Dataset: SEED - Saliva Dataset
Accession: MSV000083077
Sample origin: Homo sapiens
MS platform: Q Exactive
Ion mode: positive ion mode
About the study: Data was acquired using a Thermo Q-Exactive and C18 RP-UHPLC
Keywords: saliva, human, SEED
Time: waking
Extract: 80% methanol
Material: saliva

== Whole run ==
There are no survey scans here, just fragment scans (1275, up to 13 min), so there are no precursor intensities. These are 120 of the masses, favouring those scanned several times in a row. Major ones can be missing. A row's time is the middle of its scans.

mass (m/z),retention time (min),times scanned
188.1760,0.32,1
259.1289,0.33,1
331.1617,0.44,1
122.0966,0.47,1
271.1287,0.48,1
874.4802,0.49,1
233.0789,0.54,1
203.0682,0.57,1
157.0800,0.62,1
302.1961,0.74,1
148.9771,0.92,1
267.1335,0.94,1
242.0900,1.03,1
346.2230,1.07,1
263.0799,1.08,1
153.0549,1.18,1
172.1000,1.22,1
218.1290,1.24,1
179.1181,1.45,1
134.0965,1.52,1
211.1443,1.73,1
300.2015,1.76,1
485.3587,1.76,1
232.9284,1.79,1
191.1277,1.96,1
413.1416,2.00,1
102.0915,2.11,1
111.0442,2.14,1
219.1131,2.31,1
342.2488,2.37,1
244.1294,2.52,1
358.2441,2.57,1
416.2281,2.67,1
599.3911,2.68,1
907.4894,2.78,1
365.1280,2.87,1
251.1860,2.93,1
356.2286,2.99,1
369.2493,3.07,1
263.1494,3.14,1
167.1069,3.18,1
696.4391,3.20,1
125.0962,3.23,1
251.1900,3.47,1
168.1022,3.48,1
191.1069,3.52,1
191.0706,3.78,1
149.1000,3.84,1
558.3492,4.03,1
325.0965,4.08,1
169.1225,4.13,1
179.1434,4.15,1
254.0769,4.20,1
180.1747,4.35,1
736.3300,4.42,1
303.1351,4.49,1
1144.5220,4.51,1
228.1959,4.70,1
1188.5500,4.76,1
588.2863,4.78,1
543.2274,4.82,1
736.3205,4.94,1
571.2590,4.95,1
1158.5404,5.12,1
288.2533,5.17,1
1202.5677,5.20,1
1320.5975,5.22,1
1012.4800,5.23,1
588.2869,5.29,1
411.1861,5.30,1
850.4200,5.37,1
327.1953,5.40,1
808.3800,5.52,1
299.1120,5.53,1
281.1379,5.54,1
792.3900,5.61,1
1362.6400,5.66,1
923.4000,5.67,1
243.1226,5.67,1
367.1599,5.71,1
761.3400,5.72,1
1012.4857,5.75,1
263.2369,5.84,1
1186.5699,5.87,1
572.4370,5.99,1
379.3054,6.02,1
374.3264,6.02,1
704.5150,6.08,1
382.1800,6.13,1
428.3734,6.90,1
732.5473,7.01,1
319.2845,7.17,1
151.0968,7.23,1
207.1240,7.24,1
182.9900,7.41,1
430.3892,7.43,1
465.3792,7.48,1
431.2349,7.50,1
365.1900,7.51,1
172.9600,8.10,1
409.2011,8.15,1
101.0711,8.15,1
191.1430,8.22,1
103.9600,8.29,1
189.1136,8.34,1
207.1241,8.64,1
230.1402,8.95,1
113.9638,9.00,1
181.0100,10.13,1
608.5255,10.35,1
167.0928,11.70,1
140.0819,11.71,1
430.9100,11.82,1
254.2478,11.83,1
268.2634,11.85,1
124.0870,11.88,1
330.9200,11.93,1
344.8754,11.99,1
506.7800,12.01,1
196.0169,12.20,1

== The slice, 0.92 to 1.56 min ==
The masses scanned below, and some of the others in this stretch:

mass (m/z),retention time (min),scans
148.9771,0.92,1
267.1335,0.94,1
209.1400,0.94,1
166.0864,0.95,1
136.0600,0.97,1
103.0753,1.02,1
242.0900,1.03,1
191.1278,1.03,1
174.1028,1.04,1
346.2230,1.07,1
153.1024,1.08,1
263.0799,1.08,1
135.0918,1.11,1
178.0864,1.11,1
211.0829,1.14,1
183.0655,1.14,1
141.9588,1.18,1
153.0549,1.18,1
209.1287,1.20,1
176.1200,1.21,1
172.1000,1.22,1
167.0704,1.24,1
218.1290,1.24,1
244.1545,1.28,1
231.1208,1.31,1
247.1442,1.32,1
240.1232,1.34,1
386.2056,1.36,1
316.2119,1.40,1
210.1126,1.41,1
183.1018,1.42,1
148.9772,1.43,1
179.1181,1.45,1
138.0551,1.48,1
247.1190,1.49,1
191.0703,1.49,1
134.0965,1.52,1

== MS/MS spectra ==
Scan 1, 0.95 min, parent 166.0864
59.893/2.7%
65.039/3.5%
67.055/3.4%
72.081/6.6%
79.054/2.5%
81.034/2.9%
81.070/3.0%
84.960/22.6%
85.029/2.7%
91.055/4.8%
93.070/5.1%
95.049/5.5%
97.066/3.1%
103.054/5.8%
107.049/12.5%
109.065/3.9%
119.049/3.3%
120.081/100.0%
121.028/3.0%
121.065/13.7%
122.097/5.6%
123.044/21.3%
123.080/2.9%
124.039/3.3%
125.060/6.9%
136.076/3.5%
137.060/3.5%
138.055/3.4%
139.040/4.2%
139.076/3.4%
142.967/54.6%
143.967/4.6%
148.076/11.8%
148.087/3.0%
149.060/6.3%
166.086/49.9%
C9H12NO2+; most likely C9H11NO2 as [M+H]+. No structure assigned. Confidence 1.00.
Fragment ions: 166.086 precursor; 149.060 C9H9O2+ (NH3 lost); 148.076 C9H10NO+ (H2O lost); 125.060 C7H9O2+ (C2H3N lost); 123.044 C7H7O2+ (C2H5N lost); 122.097 C8H12N+ (CO2 lost); 121.065 C8H9O+ (CH3NO lost); 120.081 C8H10N+ (CH2O2 lost); 107.049 C7H7O+ (C2H5NO lost); 103.054 C8H7+ (CH5NO2 lost); 95.049 C6H7O+ (C3H5NO lost); 93.070 C7H9+ (C2H3NO2 lost); 91.055 C7H7+ (C2H5NO2 lost)
Chance of each structure for C9H11NO2 [M+H]+: Phenylalanine, NC(Cc1ccccc1)C(=O)O: 0.46; not listed: 0.54

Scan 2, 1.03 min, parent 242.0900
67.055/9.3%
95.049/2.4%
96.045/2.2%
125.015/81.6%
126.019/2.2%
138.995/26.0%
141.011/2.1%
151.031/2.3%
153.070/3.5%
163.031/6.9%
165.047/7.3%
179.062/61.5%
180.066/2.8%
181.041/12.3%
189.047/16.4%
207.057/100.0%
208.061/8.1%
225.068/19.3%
The ion is C11H13N3NaO2+. Another ion of the same compound would help confirm this. Much of the strong signal is not assigned to this ion.

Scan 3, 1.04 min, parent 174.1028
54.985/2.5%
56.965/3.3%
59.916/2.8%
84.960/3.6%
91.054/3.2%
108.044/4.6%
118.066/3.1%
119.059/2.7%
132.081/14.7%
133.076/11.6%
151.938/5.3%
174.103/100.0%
The ion is C10H12N3+. Confidence 0.99.
Fragment ions: 174.103 precursor; 133.076 C8H9N2+ (C2H3N lost); 132.081 C9H10N+ (CH2N2 lost); 118.066 C8H8N+ (C2H4N2 lost); 91.054 C7H7+ (C3H5N3 lost)

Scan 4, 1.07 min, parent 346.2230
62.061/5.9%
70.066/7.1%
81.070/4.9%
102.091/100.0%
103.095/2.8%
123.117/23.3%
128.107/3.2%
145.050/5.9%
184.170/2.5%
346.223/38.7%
C17H32NO6+; most likely C17H31NO6 as [M+H]+. No structure assigned. Confidence 0.99.
Fragment ions: 346.223 precursor; 145.050 C6H9O4+; 123.117 C9H15+; 102.091 C5H12NO+; 81.070 C6H9+; 70.066 C4H8N+; 62.061 C2H8NO+
Chance of each structure for C17H31NO6 [M+H]+: CC1(C)CC(OC(=O)CCC(=O)OCCO)CC(C)(C)N1CCO (in silico): 0.16; CC1(C)CC(OCCOC(=O)CCC(=O)O)CC(C)(C)N1CCO (in silico): 0.05; not listed: 0.79

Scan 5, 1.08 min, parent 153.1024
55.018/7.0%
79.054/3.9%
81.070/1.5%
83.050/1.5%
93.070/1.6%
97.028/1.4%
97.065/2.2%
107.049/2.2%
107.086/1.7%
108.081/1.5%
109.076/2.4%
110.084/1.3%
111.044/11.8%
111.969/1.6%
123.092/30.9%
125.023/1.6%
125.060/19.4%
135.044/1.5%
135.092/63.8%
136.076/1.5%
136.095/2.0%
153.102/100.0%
The ion is C8H13N2O+. Confidence 0.98.
Fragment ions: 153.102 precursor; 135.092 C8H11N2+ (H2O lost); 123.092 C7H11N2+ (CH2O lost); 79.054 C6H7+ (C2H6N2O lost); 55.018 C3H3O+ (C5H10N2 lost)
Chance of each structure for C8H12N2O [M+H]+: 2-(3,6-dimethylpyrazin-2-yl)ethanol, Cc1cnc(C)c(CCO)n1: 0.12; Cc1cnc(CCO)c(C)n1 (in silico): 0.04; not listed: 0.84

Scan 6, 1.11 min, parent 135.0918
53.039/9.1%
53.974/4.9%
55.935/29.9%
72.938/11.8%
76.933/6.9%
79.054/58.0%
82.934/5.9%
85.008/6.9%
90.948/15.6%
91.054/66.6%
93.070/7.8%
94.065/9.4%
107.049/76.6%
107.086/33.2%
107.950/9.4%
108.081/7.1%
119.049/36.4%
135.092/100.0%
The ion is C8H11N2+.

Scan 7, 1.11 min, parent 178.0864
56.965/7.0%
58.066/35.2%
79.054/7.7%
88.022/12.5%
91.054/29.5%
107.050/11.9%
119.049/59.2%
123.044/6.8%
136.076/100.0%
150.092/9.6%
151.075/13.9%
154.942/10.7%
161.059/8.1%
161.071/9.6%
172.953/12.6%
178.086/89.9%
The ion is C10H12NO2+. Confidence 1.00.
Fragment ions: 178.086 precursor; 161.059 C10H9O2+ (NH3 lost); 151.075 C9H11O2+ (HCN lost); 150.092 C9H12NO+ (CO lost); 136.076 C8H10NO+ (C2H2O lost); 123.044 C7H7O2+ (C3H5N lost); 119.049 C8H7O+ (C2H5NO lost); 107.050 C7H7O+ (C3H5NO lost); 91.054 C7H7+ (C3H5NO2 lost); 79.054 C6H7+ (C4H5NO2 lost); 58.066 C3H8N+ (C7H4O2 lost)

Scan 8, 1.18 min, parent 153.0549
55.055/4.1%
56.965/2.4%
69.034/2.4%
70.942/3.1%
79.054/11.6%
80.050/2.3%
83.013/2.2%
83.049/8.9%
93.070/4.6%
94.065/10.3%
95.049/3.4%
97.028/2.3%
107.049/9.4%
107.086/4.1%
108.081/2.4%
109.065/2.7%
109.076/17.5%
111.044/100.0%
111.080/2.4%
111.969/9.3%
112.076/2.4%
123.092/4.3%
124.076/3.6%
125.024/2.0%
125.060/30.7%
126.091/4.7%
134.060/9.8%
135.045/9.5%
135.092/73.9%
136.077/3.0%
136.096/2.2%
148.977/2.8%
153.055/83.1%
The ion is C8H9O3+. Confidence 0.99.
Fragment ions: 153.055 precursor; 135.045 C8H7O2+ (H2O lost); 125.060 C7H9O2+ (CO lost); 111.044 C6H7O2+ (C2H2O lost); 107.049 C7H7O+ (CH2O2 lost); 83.049 C5H7O+ (C3H2O2 lost); 79.054 C6H7+ (C2H2O3 lost); 55.055 C4H7+ (C4H2O3 lost)

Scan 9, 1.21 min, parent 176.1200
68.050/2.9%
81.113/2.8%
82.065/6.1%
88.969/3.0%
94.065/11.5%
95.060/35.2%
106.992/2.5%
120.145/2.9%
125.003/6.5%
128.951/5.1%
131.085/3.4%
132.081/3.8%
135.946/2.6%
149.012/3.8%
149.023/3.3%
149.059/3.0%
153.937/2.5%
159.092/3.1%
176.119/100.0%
Low-mass fragments fit 159.092 C10H11N2+, 132.081 C9H10N+, 131.085 C10H11+, 95.060 C5H7N2+, 94.065 C6H8N+, 82.065 C5H8N+, 68.050 C4H6N+.

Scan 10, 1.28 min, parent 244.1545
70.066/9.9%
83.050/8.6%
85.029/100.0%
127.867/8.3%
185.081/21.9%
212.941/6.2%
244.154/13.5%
The ion is C12H22NO4+. Confidence 1.00.
Fragment ions: 244.154 precursor; 185.081 C9H13O4+ (C3H9N lost); 85.029 C4H5O2+ (C8H17NO2 lost); 83.050 C5H7O+ (C7H15NO3 lost); 70.066 C4H8N+ (C8H14O4 lost)

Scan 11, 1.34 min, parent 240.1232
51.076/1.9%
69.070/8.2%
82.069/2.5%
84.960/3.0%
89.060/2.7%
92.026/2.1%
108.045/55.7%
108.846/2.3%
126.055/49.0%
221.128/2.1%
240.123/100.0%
The ion is C12H18NO4+. Confidence 1.00.
Fragment ions: 240.123 precursor; 126.055 C6H8NO2+ (C6H10O2 lost); 108.045 C6H6NO+ (C6H12O3 lost); 89.060 C4H9O2+ (C8H9NO2 lost); 69.070 C5H9+ (C7H9NO4 lost)

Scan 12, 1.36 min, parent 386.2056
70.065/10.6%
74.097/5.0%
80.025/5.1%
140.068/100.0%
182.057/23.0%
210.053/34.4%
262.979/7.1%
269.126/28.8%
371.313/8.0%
Low-mass fragments fit 80.025 C3H2N3+, 74.097 C4H12N+, 70.065 C4H8N+. Ranked ion formulas (unconfirmed): C19H29N3NaO4+ 0.10.

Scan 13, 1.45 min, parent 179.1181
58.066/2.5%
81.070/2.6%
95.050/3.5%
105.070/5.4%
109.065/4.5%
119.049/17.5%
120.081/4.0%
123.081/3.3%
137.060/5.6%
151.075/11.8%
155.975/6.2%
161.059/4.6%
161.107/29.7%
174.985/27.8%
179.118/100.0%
The ion is C10H15N2O+. Confidence 1.00.
Fragment ions: 179.118 precursor; 161.107 C10H13N2+ (H2O lost); 123.081 C8H11O+ (C2H4N2 lost); 120.081 C8H10N+ (C2H5NO lost); 119.049 C8H7O+ (C2H8N2 lost); 109.065 C7H9O+ (C3H6N2 lost); 105.070 C8H9+ (C2H6N2O lost); 95.050 C6H7O+ (C4H8N2 lost); 81.070 C6H9+ (C4H6N2O lost); 58.066 C3H8N+ (C7H7NO lost)

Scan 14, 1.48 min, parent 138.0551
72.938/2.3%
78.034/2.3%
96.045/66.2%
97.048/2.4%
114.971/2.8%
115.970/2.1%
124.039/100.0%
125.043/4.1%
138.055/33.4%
The ion is C7H8NO2+. Confidence 1.00. Likely class: Pyridines and derivatives.
Fragment ions: 138.055 precursor; 124.039 C6H6NO2+ (CH2 lost); 96.045 C5H6NO+ (C2H2O lost)

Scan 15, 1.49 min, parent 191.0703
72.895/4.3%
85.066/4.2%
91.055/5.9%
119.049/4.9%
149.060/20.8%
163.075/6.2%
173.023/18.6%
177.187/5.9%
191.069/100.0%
The ion is C11H11O3+. Confidence 0.91.
Fragment ions: 191.069 precursor; 163.075 C10H11O2+ (CO lost); 149.060 C9H9O2+ (C2H2O lost); 119.049 C8H7O+ (C3H4O2 lost); 91.055 C7H7+ (C4H4O3 lost)

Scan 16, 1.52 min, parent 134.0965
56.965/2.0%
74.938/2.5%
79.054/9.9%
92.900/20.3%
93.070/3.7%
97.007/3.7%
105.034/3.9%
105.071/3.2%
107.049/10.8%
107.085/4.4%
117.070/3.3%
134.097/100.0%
The ion is C9H12N+.

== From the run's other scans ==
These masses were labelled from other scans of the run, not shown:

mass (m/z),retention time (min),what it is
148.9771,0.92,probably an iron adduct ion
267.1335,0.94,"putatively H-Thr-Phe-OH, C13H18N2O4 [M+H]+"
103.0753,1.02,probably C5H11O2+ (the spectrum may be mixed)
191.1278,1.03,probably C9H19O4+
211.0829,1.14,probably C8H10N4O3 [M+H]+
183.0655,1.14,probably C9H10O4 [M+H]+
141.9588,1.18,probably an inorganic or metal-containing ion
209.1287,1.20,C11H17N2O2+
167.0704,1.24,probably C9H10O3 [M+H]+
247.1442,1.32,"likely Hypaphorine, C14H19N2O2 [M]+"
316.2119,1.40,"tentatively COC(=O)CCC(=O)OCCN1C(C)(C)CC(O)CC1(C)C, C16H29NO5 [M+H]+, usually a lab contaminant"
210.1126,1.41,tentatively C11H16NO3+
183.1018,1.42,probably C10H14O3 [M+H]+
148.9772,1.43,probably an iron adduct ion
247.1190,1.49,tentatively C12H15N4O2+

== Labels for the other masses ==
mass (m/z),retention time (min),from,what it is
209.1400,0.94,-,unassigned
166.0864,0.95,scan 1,probably C9H11NO2 [M+H]+
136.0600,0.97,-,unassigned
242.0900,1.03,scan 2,probably C11H13N3NaO2+ (the spectrum may be mixed)
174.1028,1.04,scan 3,C10H12N3+
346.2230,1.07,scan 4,probably C17H31NO6 [M+H]+
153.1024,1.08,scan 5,C8H13N2O+
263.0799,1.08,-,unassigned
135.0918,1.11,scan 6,probably C8H11N2+
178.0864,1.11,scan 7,C10H12NO2+
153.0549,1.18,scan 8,C8H9O3+
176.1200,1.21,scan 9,unassigned
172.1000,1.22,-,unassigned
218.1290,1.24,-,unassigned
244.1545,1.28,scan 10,C12H22NO4+
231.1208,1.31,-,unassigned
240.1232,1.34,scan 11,C12H18NO4+
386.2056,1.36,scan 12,unassigned
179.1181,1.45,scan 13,C10H15N2O+
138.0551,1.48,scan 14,C7H8NO2+
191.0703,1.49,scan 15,C11H11O3+
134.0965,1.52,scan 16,probably C9H12N+